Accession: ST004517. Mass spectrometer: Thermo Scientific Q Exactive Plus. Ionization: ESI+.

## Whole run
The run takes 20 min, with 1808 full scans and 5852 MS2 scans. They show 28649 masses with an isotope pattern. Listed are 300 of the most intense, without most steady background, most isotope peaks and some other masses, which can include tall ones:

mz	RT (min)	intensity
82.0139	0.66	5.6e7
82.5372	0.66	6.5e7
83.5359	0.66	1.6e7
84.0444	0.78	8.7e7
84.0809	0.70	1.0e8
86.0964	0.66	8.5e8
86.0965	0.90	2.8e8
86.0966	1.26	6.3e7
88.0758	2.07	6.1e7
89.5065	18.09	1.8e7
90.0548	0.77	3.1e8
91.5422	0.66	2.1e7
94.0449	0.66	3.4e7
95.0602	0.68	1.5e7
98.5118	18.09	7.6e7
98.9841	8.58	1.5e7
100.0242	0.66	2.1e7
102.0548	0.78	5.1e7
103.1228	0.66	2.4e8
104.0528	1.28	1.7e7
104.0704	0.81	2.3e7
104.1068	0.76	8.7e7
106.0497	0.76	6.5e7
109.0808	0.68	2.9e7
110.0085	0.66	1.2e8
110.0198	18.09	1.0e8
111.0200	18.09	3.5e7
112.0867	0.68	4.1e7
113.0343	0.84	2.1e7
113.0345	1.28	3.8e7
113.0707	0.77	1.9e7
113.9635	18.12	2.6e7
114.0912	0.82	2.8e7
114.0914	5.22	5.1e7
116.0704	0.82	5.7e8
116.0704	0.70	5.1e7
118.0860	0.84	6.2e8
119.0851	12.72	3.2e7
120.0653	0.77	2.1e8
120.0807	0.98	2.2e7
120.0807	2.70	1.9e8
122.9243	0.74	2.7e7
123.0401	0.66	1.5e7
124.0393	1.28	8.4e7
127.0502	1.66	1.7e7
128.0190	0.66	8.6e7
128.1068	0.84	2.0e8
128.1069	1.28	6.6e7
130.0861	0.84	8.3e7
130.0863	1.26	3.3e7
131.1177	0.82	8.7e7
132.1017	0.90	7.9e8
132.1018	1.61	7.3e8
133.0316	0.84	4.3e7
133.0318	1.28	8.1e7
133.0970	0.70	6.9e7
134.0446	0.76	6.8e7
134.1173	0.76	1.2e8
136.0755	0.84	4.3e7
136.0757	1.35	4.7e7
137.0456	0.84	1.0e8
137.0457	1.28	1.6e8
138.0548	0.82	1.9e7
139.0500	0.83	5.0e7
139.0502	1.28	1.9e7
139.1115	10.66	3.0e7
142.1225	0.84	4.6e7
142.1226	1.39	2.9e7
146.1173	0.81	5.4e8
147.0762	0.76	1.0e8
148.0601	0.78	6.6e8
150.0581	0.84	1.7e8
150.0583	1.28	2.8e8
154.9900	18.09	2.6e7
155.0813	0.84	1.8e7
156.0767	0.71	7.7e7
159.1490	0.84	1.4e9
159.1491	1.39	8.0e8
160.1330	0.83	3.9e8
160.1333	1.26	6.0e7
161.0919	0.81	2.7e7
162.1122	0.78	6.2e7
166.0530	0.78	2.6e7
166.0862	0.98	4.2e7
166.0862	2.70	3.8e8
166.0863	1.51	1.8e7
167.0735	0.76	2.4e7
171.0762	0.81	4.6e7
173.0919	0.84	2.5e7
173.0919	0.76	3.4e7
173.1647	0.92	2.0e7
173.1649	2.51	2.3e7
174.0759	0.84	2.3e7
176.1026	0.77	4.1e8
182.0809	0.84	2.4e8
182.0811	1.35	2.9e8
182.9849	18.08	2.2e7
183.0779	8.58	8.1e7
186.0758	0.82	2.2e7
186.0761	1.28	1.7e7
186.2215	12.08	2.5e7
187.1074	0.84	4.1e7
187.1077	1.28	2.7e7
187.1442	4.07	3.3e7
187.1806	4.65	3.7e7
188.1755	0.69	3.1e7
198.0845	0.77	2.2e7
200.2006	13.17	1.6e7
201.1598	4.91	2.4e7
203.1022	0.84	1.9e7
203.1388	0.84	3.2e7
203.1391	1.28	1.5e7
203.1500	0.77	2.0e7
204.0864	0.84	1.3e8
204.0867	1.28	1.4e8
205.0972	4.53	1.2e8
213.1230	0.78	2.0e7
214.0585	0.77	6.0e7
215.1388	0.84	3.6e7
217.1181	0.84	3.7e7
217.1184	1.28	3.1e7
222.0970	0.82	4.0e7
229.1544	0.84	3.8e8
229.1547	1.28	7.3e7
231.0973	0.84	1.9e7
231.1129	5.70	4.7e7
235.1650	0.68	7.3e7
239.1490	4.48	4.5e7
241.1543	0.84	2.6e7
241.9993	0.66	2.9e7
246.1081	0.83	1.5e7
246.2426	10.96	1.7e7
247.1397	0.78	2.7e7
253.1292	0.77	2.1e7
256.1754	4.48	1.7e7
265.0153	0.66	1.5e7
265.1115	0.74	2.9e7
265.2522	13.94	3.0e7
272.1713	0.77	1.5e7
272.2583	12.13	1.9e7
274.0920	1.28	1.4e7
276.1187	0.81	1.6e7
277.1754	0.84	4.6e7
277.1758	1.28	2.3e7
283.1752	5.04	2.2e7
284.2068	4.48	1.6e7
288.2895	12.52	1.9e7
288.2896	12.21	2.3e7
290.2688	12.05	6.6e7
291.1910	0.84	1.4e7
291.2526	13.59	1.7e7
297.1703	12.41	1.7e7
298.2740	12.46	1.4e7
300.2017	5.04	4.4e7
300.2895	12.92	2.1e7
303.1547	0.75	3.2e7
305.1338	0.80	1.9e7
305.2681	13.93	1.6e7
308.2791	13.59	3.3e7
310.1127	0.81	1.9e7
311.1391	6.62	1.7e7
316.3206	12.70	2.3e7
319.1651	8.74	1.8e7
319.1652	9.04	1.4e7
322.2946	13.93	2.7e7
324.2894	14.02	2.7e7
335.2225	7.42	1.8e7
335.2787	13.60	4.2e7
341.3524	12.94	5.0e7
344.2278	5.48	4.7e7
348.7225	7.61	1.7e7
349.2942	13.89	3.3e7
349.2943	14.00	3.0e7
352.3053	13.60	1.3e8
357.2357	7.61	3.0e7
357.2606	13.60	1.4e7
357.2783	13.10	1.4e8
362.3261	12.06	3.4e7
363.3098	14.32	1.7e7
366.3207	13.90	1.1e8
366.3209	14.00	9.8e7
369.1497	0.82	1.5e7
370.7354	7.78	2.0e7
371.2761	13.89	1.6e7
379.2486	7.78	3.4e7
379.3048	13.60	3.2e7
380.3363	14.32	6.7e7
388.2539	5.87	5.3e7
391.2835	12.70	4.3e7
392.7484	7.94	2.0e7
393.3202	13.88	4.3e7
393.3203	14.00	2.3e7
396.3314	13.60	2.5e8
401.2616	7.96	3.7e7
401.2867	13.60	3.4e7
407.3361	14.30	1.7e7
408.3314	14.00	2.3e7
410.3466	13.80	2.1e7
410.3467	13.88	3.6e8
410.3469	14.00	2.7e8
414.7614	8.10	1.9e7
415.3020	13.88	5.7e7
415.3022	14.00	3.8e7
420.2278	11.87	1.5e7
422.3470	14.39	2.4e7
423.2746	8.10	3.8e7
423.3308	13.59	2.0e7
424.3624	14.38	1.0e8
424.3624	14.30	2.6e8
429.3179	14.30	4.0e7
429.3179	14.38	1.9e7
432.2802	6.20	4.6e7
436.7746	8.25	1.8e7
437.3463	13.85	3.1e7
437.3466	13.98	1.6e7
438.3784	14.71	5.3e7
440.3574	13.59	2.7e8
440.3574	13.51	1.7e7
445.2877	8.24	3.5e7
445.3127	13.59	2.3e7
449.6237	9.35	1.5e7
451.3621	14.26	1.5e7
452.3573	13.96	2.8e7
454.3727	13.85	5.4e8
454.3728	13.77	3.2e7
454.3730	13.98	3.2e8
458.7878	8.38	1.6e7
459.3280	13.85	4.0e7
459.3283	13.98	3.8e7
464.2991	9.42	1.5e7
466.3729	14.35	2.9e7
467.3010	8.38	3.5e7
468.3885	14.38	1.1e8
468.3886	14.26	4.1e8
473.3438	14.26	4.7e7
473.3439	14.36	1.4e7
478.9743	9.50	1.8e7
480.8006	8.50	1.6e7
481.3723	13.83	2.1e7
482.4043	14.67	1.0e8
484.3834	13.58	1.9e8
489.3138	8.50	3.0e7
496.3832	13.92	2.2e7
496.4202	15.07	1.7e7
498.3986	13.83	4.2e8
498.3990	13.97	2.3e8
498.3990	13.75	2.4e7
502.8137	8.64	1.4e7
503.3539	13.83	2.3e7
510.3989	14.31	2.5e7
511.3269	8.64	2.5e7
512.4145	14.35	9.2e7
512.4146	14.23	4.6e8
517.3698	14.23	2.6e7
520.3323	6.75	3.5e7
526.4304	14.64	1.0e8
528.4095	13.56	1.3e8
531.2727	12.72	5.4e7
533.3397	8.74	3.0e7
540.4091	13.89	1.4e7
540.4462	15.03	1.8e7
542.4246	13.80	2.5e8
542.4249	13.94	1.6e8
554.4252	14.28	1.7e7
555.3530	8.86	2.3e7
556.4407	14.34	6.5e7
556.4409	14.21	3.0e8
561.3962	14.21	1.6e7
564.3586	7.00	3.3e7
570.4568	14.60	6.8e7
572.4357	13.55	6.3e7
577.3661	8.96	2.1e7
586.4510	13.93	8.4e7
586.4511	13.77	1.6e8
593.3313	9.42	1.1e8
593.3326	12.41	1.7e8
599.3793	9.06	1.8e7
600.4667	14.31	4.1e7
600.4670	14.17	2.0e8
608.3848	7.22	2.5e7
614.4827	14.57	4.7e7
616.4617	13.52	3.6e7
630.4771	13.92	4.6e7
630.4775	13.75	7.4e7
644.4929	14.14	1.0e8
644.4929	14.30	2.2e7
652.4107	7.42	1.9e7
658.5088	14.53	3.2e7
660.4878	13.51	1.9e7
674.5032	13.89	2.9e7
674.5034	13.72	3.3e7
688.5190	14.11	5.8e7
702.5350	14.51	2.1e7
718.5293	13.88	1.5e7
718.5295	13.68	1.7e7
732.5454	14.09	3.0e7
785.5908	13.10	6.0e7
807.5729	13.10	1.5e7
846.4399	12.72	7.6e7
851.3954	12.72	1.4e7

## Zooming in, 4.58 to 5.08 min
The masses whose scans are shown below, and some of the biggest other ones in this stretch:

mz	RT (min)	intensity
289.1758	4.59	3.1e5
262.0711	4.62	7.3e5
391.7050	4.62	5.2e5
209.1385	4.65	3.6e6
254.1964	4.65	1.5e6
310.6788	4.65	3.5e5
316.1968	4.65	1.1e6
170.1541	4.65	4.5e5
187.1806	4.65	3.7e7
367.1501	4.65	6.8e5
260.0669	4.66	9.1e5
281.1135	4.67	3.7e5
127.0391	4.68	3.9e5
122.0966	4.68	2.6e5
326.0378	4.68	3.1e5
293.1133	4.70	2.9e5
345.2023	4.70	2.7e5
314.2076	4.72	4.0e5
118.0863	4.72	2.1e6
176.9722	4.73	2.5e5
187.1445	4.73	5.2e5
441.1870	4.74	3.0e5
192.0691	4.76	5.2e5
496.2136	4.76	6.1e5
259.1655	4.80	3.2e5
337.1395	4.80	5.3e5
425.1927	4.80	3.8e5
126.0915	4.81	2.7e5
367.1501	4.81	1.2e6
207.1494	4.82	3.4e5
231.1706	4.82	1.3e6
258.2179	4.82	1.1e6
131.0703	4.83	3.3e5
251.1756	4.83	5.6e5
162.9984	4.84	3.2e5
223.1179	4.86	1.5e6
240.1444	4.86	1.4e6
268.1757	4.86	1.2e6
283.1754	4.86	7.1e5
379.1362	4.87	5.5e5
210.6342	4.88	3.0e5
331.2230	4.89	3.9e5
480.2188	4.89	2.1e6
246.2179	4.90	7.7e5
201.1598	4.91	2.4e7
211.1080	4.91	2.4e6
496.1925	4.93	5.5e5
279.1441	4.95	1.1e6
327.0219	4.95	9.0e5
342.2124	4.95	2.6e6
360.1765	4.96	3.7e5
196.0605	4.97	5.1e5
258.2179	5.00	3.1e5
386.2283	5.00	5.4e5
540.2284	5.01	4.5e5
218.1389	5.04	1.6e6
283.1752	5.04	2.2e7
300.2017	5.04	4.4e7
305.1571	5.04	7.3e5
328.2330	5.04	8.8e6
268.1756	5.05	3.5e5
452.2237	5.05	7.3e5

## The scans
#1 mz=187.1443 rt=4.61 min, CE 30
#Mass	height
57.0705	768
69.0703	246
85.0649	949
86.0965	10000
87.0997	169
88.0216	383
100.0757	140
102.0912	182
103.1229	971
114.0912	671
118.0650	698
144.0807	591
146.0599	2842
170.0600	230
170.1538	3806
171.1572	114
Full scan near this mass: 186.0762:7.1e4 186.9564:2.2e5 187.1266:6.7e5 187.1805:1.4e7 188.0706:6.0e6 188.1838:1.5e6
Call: [M+H]+ of C9H18N2O2; a weak lead is N-(5-acetamidopentyl)acetamide, CC(=O)NCCCCCNC(C)=O or something close to it. Likely class: Carboxylic acids and derivatives. The spectrum may be mixed.
Chance of each structure for C9H18N2O2 [M+H]+:
- N-(5-acetamidopentyl)acetamide, CC(=O)NCCCCCNC(C)=O, p=46%
- something else, p=54%
Assigned peaks:
- m/z 57.0705 C4H9+
- m/z 85.0649 C5H9O+
- m/z 86.0965 C5H12N+
- m/z 103.1229 C5H15N2+ (C4H4O2 lost)
- m/z 114.0912 C6H12NO+ (C3H7NO lost)

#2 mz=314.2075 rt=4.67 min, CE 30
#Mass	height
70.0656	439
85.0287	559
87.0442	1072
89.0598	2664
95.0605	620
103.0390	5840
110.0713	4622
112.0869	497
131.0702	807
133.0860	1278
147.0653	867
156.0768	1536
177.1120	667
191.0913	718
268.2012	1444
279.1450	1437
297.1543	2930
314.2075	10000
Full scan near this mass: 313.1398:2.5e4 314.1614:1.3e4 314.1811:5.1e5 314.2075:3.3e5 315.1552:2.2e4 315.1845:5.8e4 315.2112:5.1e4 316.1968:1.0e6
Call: Best ion formula, uncertain: C15H28N3O4+. The spectrum may be mixed.
Assigned peaks:
- m/z 70.0656 C4H8N+
- m/z 85.0287 C4H5O2+
- m/z 87.0442 C4H7O2+
- m/z 95.0605 C5H7N2+
- m/z 103.0390 C4H7O3+
- m/z 110.0713 C5H8N3+
- m/z 112.0869 C5H10N3+
- m/z 131.0702 C6H11O3+
- m/z 147.0653 C6H11O4+
- m/z 156.0768 C6H10N3O2+
- m/z 268.2012 C14H26N3O2+ (CH2O2 lost)
- m/z 314.2075 C15H28N3O4+ (precursor)

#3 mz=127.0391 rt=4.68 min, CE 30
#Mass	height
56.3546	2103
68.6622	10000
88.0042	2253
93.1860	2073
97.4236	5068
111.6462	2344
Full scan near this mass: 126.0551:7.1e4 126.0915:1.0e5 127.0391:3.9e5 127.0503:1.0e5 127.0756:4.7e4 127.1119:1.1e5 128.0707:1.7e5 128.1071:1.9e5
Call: Best ion formula, uncertain: C6H7O3+. This ion alone may not settle the call. Some main peaks are unassigned, so the spectrum may be mixed.

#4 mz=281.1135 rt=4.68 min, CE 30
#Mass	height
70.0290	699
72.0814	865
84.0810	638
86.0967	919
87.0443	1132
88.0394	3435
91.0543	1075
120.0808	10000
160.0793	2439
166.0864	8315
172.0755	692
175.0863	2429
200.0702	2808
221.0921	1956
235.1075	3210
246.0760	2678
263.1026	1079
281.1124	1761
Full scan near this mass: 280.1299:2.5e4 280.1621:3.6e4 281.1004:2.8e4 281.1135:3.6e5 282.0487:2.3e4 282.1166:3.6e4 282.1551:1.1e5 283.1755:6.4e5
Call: [M+H]+ of Asp-Phe (C13H16N2O5); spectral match. NC(CC(=O)O)C(=O)NC(Cc1ccccc1)C(=O)O. Class: Organic acids and derivatives > Carboxylic acids and derivatives.
Assigned peaks:
- m/z 70.0290 C3H4NO+
- m/z 88.0394 C3H6NO2+
- m/z 91.0543 C7H7+ benzyl/tropylium
- m/z 120.0808 C8H10N+ phenylalanine immonium
- m/z 166.0864 C9H12NO2+ (piece *NC(Cc1ccccc1)C(=O)O)
- m/z 172.0755 C11H10NO+
- m/z 175.0863 C10H11N2O+
- m/z 200.0702 C12H10NO2+
- m/z 221.0921 C11H13N2O3+ (piece *C(N)C(=O)NC(Cc1ccccc1)C(=O)O)
- m/z 235.1075 C12H15N2O3+ (CH2O2 lost)
- m/z 246.0760 C13H12NO4+ (H2O + NH3 lost)
- m/z 263.1026 C13H15N2O4+ (H2O lost)
- m/z 281.1124 C13H17N2O5+ (precursor)

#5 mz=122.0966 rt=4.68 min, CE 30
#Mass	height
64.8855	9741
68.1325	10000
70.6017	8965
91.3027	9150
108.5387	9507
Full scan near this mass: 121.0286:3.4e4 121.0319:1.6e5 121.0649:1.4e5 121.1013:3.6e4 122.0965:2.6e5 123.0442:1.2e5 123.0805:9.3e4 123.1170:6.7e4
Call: Best ion formula, uncertain: C8H12N+. A better scan would help confirm this. Some main peaks are unassigned, so the spectrum may be mixed.

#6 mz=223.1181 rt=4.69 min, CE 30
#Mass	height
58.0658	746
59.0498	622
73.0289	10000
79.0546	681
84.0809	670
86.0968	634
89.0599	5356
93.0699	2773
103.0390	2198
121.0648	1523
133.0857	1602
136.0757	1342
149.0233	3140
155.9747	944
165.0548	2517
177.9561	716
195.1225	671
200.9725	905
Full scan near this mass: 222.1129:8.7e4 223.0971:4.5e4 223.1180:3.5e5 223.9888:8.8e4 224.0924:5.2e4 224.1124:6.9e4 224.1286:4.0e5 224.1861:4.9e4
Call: [M+H]+ of C9H18O6, probably 2-[2-[2-(2-hydroxyethoxy)ethoxy]ethoxy]ethyl formate, O=COCCOCCOCCOCCO.
Chance of each structure for C9H18O6 [M+H]+:
- 2-[2-[2-(2-hydroxyethoxy)ethoxy]ethoxy]ethyl formate, O=COCCOCCOCCOCCO, p=71%
- something else, p=29%
Assigned peaks:
- m/z 59.0498 C3H7O+
- m/z 73.0289 C3H5O2+
- m/z 79.0546 C6H7+
- m/z 89.0599 C4H9O2+ (piece *CCOCCO)
- m/z 93.0699 C7H9+
- m/z 103.0390 C4H7O3+
- m/z 121.0648 C8H9O+
- m/z 133.0857 C6H13O3+ (piece *CCOCCOCCO)
- m/z 195.1225 C8H19O5+ (CO lost)

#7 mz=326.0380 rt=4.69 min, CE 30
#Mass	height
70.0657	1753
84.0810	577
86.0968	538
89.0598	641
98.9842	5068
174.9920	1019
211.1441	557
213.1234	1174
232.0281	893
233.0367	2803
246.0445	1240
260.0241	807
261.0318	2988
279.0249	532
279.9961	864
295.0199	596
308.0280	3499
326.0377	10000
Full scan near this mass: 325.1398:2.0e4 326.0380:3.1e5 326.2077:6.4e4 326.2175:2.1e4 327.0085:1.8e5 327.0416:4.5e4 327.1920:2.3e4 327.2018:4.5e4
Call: Best ion formula, uncertain: C11H12N5O3S2+.
Assigned peaks:
- m/z 70.0657 C4H8N+
- m/z 232.0281 C9H6N5OS+ (C2H6O2S lost)
- m/z 233.0367 C9H7N5OS+•
- m/z 246.0445 C10H8N5OS+ (CH4O2S lost)
- m/z 260.0241 C10H6N5O2S+
- m/z 261.0318 C10H7N5O2S+•
- m/z 279.0249 C10H9N5OS2+•
- m/z 279.9961 C9H6N5O2S2+ (C2H6O lost)
- m/z 295.0199 C10H9N5O2S2+•
- m/z 308.0280 C11H10N5O2S2+ (H2O lost)
- m/z 326.0377 C11H12N5O3S2+ (precursor)

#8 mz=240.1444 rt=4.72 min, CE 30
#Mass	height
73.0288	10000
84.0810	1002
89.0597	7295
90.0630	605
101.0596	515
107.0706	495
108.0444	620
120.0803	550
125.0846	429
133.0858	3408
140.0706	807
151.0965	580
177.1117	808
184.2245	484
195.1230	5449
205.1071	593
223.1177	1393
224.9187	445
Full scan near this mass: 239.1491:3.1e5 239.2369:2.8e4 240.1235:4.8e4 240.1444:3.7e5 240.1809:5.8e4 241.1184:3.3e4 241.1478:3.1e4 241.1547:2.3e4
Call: Appears at about the same time as scan 6, and together they fit one molecule, C9H18O6, as [M+H]+ there and [M+NH4]+ here. That would make the ion C9H22NO6+.
Assigned peaks:
- m/z 73.0288 C3H5O2+
- m/z 89.0597 C4H9O2+
- m/z 101.0596 C5H9O2+
- m/z 107.0706 C4H11O3+
- m/z 133.0858 C6H13O3+
- m/z 151.0965 C6H15O4+ (C3H7NO2 lost)
- m/z 177.1117 C8H17O4+ (CH5NO2 lost)
- m/z 195.1230 C8H19O5+ (CH3NO lost)
- m/z 205.1071 C9H17O5+ (H2O + NH3 lost)
- m/z 223.1177 C9H19O6+ (NH3 lost)

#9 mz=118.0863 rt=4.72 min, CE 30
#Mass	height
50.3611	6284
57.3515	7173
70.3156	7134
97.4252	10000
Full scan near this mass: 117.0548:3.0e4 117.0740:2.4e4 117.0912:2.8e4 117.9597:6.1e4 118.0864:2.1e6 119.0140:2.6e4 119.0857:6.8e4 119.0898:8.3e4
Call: Best ion formula, uncertain: C5H12NO2+. A better scan would help confirm this. Some main peaks are unassigned, so the spectrum may be mixed.

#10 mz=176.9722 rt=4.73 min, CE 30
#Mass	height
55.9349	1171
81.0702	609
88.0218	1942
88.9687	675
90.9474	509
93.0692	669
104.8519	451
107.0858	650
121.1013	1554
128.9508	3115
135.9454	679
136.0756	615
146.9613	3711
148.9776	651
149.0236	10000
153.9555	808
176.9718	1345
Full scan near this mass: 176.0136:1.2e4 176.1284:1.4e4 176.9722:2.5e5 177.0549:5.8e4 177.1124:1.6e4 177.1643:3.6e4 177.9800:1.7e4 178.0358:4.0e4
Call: Reads as inorganic or metal-containing ion.

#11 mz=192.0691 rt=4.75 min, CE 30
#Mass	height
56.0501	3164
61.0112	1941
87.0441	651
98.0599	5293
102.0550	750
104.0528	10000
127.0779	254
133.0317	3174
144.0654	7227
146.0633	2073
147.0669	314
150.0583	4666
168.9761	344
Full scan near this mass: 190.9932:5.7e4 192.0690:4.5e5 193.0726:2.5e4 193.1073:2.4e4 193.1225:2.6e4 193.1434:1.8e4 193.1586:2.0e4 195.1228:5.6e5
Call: Neutral formula C7H13NO3S ([M+H]+); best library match N-acetyl-dl-methionine, SMILES CSCCC(NC(C)=O)C(=O)O. The spectrum does not separate it from CCCC(=O)NC(CS)C(=O)O. (Carboxylic acids and derivatives).
Assigned peaks:
- m/z 56.0501 C3H6N+
- m/z 61.0112 C2H5S+
- m/z 98.0599 C5H8NO+ (C2H6O2S lost)
- m/z 102.0550 C4H8NO2+ (C3H6OS lost)
- m/z 104.0528 C4H10NS+ (C3H4O3 lost)
- m/z 133.0317 C5H9O2S+ (C2H5NO lost)
- m/z 144.0654 C6H10NO3+ (CH4S lost)
- m/z 146.0633 C6H12NOS+ (CH2O2 lost)
- m/z 150.0583 C5H12NO2S+ (C2H2O lost)

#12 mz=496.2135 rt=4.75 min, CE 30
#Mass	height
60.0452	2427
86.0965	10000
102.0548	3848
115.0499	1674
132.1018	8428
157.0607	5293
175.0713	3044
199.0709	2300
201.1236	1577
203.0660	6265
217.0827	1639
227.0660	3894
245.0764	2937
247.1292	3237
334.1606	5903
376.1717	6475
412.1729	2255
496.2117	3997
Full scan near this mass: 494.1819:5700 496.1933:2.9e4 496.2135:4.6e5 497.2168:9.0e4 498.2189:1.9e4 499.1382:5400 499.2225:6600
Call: Best ion formula, uncertain: C19H34N3O12+.
Assigned peaks:
- m/z 60.0452 C2H6NO+
- m/z 86.0965 C5H12N+
- m/z 102.0548 C4H8NO2+
- m/z 115.0499 C4H7N2O2+
- m/z 132.1018 C6H14NO2+
- m/z 157.0607 C6H9N2O3+
- m/z 175.0713 C6H11N2O4+
- m/z 199.0709 C8H11N2O4+
- m/z 201.1236 C9H17N2O3+
- m/z 203.0660 C7H11N2O5+
- m/z 217.0827 C8H13N2O5+
- m/z 227.0660 C9H11N2O5+
- m/z 245.0764 C9H13N2O6+
- m/z 247.1292 C10H19N2O5+
- m/z 334.1606 C13H24N3O7+
- m/z 376.1717 C15H26N3O8+
- m/z 412.1729 C18H26N3O8+
- m/z 496.2117 C19H34N3O12+ (precursor)

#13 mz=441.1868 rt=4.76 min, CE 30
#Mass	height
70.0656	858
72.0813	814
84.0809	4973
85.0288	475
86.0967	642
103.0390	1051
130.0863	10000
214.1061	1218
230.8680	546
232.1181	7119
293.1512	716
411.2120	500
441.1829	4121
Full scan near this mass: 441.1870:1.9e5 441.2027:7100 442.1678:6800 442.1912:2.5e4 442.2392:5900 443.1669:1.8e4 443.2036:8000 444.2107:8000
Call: Best ion formula, uncertain: C20H29N2O9+. This spectrum alone may not be enough to confirm it.
Chance of each structure for C20H28N2O9 [M+H]+:
- NC(Cc1ccc(O)cc1)C(=O)N1CCCC1C(=O)OCC1OC(O)C(O)C(O)C1O, p=6%
- O=C(O)C1CCCN1C(=O)C(Cc1ccc(O)cc1)NCC1(O)OC(CO)C(O)C1O (in silico), p=4%
- something else, p=90%
Assigned peaks:
- m/z 70.0656 C4H8N+
- m/z 72.0813 C4H10N+
- m/z 84.0809 C5H10N+
- m/z 85.0288 C4H5O2+
- m/z 86.0967 C5H12N+
- m/z 103.0390 C4H7O3+
- m/z 130.0863 C6H12NO2+
- m/z 232.1181 C10H18NO5+
- m/z 441.1829 C20H29N2O9+ (precursor)

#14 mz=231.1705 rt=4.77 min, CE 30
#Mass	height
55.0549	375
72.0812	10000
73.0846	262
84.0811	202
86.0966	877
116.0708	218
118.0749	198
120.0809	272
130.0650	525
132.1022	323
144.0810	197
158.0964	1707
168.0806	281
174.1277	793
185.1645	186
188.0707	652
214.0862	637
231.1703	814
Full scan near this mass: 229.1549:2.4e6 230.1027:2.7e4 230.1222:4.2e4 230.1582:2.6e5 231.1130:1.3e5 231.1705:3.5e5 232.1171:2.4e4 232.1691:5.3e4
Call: Likely formula C11H22N2O3 ([M+H]+, ion C11H23N2O3+). Likely class: Carboxylic acids and derivatives.
Chance of each structure for C11H22N2O3 [M+H]+:
- Valylleucine, CC(C)CC(NC(=O)C(N)C(C)C)C(=O)O, p=18%
- ValylIsoleucine, CCC(C)C(NC(=O)C(N)C(C)C)C(=O)O, p=6%
- something else, p=76%
Assigned peaks:
- m/z 72.0812 C4H10N+
- m/z 86.0966 C5H12N+
- m/z 231.1703 C11H23N2O3+ (precursor)

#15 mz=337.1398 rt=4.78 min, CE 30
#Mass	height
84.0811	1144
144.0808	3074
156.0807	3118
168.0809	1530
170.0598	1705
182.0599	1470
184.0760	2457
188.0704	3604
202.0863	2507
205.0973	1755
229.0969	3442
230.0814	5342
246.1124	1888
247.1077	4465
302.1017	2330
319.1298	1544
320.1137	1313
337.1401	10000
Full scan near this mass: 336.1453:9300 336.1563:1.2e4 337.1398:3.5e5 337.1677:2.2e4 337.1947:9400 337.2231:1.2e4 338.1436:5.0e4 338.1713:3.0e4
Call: Mass differences fit NH3 to 320.1137, H2O to 319.1298, H2O + NH3 to 302.1017, C5H8O4 to 205.0973. Tentative formulas, best first: C16H21N2O6+, score 0.86. The first would be C16H20N2O6 as [M+H]+. Under C16H21N2O6+: assigned product ions: 320.1137 C16H18NO6+, 319.1298 C16H19N2O5+, 302.1017 C16H16NO5+, 247.1077 C13H15N2O3+, 246.1124 C14H16NO3+, 230.0814 C13H12NO3+, 229.0969 C13H13N2O2+, 205.0973 C11H13N2O2+, 202.0863 C12H12NO2+, 188.0704 C11H10NO2+, 184.0760 C12H10NO+, 182.0599 C12H8NO+, 170.0598 C11H8NO+, 168.0809 C12H10N+, 156.0807 C11H10N+, 144.0808 C10H10N+, 84.0811 C5H10N+. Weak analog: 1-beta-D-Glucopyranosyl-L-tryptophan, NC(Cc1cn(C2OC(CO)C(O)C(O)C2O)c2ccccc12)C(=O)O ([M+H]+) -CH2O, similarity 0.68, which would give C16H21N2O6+.

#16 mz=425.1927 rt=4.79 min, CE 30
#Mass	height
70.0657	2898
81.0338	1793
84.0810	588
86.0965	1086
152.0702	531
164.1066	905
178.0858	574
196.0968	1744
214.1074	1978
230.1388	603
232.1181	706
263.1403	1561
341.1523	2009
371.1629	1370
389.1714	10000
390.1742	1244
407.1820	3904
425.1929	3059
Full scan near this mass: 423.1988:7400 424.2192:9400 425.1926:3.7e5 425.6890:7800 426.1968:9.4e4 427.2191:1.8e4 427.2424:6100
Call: Likely formula C20H28N2O8 ([M+H]+, ion C20H29N2O8+). Likely class: Carboxylic acids and derivatives.
Chance of each structure for C20H28N2O8 [M+H]+:
- O=C(O)C(Cc1ccccc1)NC(=O)C1CCCN1CC(=O)C(O)C(O)C(O)CO (in silico), p=10%
- O=C(O)C(Cc1ccccc1)NC(=O)C1CCCN1CC1(O)OC(CO)C(O)C1O (in silico), p=9%
- something else, p=81%
Assigned peaks:
- m/z 70.0657 C4H8N+
- m/z 81.0338 C5H5O+
- m/z 84.0810 C5H10N+
- m/z 86.0965 C5H12N+
- m/z 152.0702 C8H10NO2+
- m/z 164.1066 C10H14NO+
- m/z 178.0858 C10H12NO2+
- m/z 196.0968 C10H14NO3+
- m/z 214.1074 C10H16NO4+
- m/z 230.1388 C11H20NO4+
- m/z 232.1181 C10H18NO5+
- m/z 389.1714 C20H25N2O6+ (2 H2O lost)
- m/z 407.1820 C20H27N2O7+ (H2O lost)
- m/z 425.1929 C20H29N2O8+ (precursor)

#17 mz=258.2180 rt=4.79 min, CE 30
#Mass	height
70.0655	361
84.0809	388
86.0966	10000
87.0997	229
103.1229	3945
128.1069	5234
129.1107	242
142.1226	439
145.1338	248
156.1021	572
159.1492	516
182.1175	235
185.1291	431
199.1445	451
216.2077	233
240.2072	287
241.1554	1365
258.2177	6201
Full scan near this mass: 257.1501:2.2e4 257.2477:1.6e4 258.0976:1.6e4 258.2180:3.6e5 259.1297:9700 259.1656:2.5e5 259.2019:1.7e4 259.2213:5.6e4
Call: Likely formula C13H27N3O2 ([M+H]+, ion C13H28N3O2+).
Chance of each structure for C13H27N3O2 [M+H]+:
- CCC(C)C(NC(C)=O)C(=O)NCCCCCN (in silico), p=9%
- CC(=O)NC(CC(C)C)C(=O)NCCCCCN (in silico), p=5%
- something else, p=86%
Assigned peaks:
- m/z 86.0966 C5H12N+
- m/z 103.1229 C5H15N2+
- m/z 128.1069 C7H14NO+
- m/z 142.1226 C8H16NO+
- m/z 156.1021 C8H14NO2+
- m/z 159.1492 C8H19N2O+ (C5H9NO lost)
- m/z 185.1291 C9H17N2O2+ (C4H11N lost)
- m/z 199.1445 C10H19N2O2+ (C3H9N lost)
- m/z 258.2177 C13H28N3O2+ (precursor)

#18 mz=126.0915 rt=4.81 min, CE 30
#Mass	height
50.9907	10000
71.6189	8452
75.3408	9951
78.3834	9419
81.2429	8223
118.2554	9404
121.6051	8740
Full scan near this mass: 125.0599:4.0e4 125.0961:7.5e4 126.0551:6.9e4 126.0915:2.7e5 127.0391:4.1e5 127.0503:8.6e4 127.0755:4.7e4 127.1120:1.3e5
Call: Best ion formula, uncertain: C7H12NO+. A better scan would help confirm this. Some main peaks are unassigned, so the spectrum may be mixed.

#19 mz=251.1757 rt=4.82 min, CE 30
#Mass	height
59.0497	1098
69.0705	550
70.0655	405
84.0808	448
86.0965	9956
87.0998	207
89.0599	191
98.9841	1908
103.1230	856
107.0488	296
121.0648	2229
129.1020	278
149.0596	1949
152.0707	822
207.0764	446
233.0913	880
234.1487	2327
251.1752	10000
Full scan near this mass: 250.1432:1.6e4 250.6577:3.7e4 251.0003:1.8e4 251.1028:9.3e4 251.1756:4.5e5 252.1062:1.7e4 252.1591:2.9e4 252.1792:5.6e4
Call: Likely formula C14H22N2O2 ([M+H]+, ion C14H23N2O2+).
Chance of each structure for C14H22N2O2 [M+H]+:
- NCCCCCNC(=O)CCc1ccccc1O (in silico), p=14%
- NCCCCCNC(=O)CCc1ccc(O)cc1 (in silico), p=7%
- something else, p=79%
Assigned peaks:
- m/z 59.0497 C3H7O+
- m/z 69.0705 C5H9+
- m/z 70.0655 C4H8N+
- m/z 84.0808 C5H10N+
- m/z 86.0965 C5H12N+
- m/z 103.1230 C5H15N2+
- m/z 121.0648 C8H9O+
- m/z 149.0596 C9H9O2+
- m/z 152.0707 C8H10NO2+ (C6H13N lost)
- m/z 234.1487 C14H20NO2+ (NH3 lost)
- m/z 251.1752 C14H23N2O2+ (precursor)

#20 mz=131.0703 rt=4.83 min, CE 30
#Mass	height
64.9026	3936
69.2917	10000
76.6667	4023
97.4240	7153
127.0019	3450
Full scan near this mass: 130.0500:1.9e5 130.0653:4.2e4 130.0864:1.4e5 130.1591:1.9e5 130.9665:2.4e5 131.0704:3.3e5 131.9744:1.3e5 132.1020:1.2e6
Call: Best ion formula, uncertain: C6H11O3+. A better scan would help confirm this. Some main peaks are unassigned, so the spectrum may be mixed.

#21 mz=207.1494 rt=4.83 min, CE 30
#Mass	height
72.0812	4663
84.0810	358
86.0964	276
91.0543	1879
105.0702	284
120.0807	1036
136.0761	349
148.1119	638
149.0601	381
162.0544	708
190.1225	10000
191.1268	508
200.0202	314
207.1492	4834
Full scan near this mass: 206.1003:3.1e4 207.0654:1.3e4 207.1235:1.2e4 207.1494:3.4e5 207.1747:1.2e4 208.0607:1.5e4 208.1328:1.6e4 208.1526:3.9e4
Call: Likely formula C12H18N2O ([M+H]+, ion C12H19N2O+).
Chance of each structure for C12H18N2O [M+H]+:
- N-(4-aminobutyl)-2-phenylacetamide, NCCCCNC(=O)Cc1ccccc1 (in silico), p=22%
- something else, p=78%
Assigned peaks:
- m/z 72.0812 C4H10N+
- m/z 91.0543 C7H7+
- m/z 120.0807 C8H10N+ (C4H9NO lost)
- m/z 148.1119 C10H14N+ (C2H5NO lost)
- m/z 190.1225 C12H16NO+ (NH3 lost)
- m/z 207.1492 C12H19N2O+ (precursor)

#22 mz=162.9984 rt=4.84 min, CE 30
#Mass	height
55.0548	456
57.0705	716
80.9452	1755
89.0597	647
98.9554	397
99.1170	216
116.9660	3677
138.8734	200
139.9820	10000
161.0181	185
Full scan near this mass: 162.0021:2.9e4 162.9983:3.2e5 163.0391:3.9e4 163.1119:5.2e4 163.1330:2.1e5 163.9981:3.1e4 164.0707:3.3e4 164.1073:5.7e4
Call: Reads as inorganic or metal-containing ion. The spectrum may be mixed.

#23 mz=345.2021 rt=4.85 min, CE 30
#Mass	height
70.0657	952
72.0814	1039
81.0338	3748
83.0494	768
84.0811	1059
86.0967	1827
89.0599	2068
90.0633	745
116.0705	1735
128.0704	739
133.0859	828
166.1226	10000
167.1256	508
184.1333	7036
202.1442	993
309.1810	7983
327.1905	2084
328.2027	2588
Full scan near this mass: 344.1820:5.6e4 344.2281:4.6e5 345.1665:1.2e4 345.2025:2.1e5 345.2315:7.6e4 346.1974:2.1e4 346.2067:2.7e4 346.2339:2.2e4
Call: Best ion formula, uncertain: C16H29N2O6+. This ion alone may not settle the call.
Assigned peaks:
- m/z 70.0657 C4H8N+
- m/z 72.0814 C4H10N+
- m/z 81.0338 C5H5O+
- m/z 83.0494 C5H7O+
- m/z 84.0811 C5H10N+
- m/z 86.0967 C5H12N+
- m/z 89.0599 C4H9O2+
- m/z 116.0705 C5H10NO2+
- m/z 128.0704 C6H10NO2+
- m/z 133.0859 C6H13O3+
- m/z 166.1226 C10H16NO+
- m/z 184.1333 C10H18NO2+
- m/z 202.1442 C10H20NO3+
- m/z 309.1810 C16H25N2O4+ (2 H2O lost)
- m/z 327.1905 C16H27N2O5+ (H2O lost)

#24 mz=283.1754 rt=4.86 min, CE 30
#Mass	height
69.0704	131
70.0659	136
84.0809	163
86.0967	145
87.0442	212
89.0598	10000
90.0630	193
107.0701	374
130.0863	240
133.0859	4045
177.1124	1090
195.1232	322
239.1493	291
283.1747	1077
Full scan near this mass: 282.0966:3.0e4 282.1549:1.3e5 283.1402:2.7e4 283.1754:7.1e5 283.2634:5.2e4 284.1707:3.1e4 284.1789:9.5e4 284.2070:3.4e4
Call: Neutral formula C12H26O7 ([M+H]+); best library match Hexaethylene glycol, SMILES OCCOCCOCCOCCOCCOCCO. Belongs to Organic oxygen compounds / Organooxygen compounds.
Assigned peaks:
- m/z 87.0442 C4H7O2+
- m/z 89.0598 C4H9O2+ (piece *CCOCCO)
- m/z 133.0859 C6H13O3+ (piece *CCOCCOCCO)
- m/z 177.1124 C8H17O4+ (piece *CCOCCOCCOCCO)
- m/z 195.1232 C8H19O5+ (piece *OCCOCCOCCOCCO)
- m/z 239.1493 C10H23O6+ (C2H4O lost)
- m/z 283.1747 C12H27O7+ (precursor)

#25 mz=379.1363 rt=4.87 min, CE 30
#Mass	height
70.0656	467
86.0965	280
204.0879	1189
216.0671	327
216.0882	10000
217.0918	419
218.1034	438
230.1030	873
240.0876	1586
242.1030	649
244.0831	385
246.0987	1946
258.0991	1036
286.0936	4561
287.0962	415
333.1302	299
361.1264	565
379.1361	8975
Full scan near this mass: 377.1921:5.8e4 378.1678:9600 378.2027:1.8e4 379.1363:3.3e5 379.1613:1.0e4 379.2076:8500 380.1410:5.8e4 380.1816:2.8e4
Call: Likely formula C15H18N6O6 ([M+H]+, ion C15H19N6O6+).
Chance of each structure for C15H18N6O6 [M+H]+:
- COC(=O)NC(C(=O)O)C(O)Cc1c(C)nc2n(C)c3nc[nH]c3c(=O)n12 (in silico), p=22%
- something else, p=78%
Assigned peaks:
- m/z 70.0656 C4H8N+
- m/z 204.0879 C9H10N5O+
- m/z 216.0882 C10H10N5O+
- m/z 218.1034 C10H12N5O+
- m/z 246.0987 C11H12N5O2+
- m/z 258.0991 C12H12N5O2+
- m/z 286.0936 C13H12N5O3+ (C2H7NO3 lost)
- m/z 361.1264 C15H17N6O5+ (H2O lost)
- m/z 379.1361 C15H19N6O6+ (precursor)

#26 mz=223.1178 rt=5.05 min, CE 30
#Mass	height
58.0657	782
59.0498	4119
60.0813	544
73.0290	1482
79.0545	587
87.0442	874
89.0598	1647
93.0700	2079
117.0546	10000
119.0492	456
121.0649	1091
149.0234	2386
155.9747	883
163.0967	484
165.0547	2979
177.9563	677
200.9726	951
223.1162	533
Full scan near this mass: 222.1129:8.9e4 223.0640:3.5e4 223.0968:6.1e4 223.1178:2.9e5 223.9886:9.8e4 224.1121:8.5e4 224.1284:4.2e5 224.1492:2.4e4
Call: Likely formula C9H18O6 ([M+H]+, ion C9H19O6+).
Chance of each structure for C9H18O6 [M+H]+:
- methyl 2-[2-[2-(2-hydroxyethoxy)ethoxy]ethoxy]acetate, COC(=O)COCCOCCOCCO, p=9%
- 2-[2-(2-hydroxyethoxy)ethoxy]ethyl 2-methoxyacetate, COCC(=O)OCCOCCOCCO, p=4%
- something else, p=87%
Assigned peaks:
- m/z 59.0498 C3H7O+
- m/z 73.0290 C3H5O2+
- m/z 79.0545 C6H7+
- m/z 87.0442 C4H7O2+
- m/z 89.0598 C4H9O2+
- m/z 93.0700 C7H9+
- m/z 117.0546 C5H9O3+
- m/z 119.0492 C8H7O+
- m/z 121.0649 C8H9O+
- m/z 163.0967 C7H15O4+ (C2H4O2 lost)
- m/z 223.1162 C9H19O6+ (precursor)

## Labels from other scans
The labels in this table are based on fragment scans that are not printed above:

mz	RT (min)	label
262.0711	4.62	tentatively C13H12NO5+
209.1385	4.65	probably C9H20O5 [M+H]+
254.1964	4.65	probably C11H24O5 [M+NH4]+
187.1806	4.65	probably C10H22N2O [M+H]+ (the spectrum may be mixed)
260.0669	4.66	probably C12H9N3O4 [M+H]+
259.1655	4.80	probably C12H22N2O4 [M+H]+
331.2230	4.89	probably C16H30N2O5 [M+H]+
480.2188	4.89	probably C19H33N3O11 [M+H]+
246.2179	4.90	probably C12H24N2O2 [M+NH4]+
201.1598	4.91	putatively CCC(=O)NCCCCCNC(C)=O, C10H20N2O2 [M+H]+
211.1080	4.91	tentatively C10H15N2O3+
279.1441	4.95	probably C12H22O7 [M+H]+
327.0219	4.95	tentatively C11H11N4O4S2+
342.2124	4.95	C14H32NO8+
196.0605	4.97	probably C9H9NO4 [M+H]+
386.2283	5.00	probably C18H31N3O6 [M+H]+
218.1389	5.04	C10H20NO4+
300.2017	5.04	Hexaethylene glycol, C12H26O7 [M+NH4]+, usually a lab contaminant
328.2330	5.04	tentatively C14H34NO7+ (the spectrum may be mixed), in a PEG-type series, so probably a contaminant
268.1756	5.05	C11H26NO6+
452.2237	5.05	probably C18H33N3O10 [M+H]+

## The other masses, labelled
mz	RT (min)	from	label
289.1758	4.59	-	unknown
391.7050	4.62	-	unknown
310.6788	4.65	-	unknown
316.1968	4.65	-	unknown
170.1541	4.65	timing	probably [M+H-NH3]+ of the molecule that gives 187.1806 (C10H22N2O)
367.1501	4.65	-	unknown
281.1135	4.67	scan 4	putatively Asp-Phe, C13H16N2O5 [M+H]+
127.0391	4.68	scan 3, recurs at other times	tentatively C6H7O3+ (the spectrum may be mixed) (perhaps background, or a peak's tail)
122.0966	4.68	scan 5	tentatively C8H12N+ (the spectrum may be mixed)
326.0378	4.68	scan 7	tentatively C11H12N5O3S2+
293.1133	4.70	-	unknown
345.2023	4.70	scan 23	tentatively C16H29N2O6+
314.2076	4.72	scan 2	tentatively C15H28N3O4+ (the spectrum may be mixed)
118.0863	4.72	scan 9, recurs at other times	tentatively C5H12NO2+ (the spectrum may be mixed) (perhaps background, or a peak's tail)
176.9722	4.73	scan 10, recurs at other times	probably an inorganic or metal-containing ion (perhaps background, or a peak's tail)
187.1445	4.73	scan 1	tentatively N-(5-acetamidopentyl)acetamide or an isomer, C9H18N2O2 [M+H]+ (the spectrum may be mixed)
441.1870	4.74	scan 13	tentatively C20H29N2O9+
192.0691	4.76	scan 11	putatively N-acetyl-dl-methionine or an isomer, C7H13NO3S [M+H]+
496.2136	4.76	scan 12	tentatively C19H34N3O12+
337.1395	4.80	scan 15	unknown
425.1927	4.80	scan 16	probably C20H28N2O8 [M+H]+
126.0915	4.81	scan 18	tentatively C7H12NO+ (the spectrum may be mixed)
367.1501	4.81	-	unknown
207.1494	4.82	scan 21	probably C12H18N2O [M+H]+
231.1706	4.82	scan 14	probably C11H22N2O3 [M+H]+
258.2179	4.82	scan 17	probably C13H27N3O2 [M+H]+
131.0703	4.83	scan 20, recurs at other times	tentatively C6H11O3+ (the spectrum may be mixed) (perhaps background, or a peak's tail)
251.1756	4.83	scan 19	probably C14H22N2O2 [M+H]+
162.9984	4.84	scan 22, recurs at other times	probably an inorganic or metal-containing ion (perhaps background, or a peak's tail)
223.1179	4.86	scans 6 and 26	likely 2-[2-[2-(2-hydroxyethoxy)ethoxy]ethoxy]ethyl formate, C9H18O6 [M+H]+, usually a lab contaminant
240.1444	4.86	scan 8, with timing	probably [M+NH4]+ of the molecule that gives 223.1179 (C9H18O6), usually a lab contaminant
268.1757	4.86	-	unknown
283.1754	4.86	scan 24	putatively Hexaethylene glycol, C12H26O7 [M+H]+, usually a lab contaminant
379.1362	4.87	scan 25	probably C15H18N6O6 [M+H]+
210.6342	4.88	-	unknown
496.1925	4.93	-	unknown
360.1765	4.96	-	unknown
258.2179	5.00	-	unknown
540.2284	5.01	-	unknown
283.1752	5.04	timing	probably [M+H]+ of the molecule that gives 300.2017 (Hexaethylene glycol), usually a lab contaminant
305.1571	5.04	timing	probably [M+Na]+ of the molecule that gives 300.2017 (Hexaethylene glycol), usually a lab contaminant

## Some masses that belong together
- At 4.65 min, 2 masses probably come from one molecule, C10H22N2O: 187.1806 [M+H]+ and 170.1541 [M+H-NH3]+.
- At 4.86 min, 2 masses probably come from one molecule, likely 2-[2-[2-(2-hydroxyethoxy)ethoxy]ethoxy]ethyl formate (C9H18O6), usually a lab contaminant: 223.1179 [M+H]+ and 240.1444 [M+NH4]+.
- At 5.04 min, 3 masses probably come from one molecule, Hexaethylene glycol (C12H26O7), usually a lab contaminant: 300.2017 [M+NH4]+, 283.1752 [M+H]+ and 305.1571 [M+Na]+.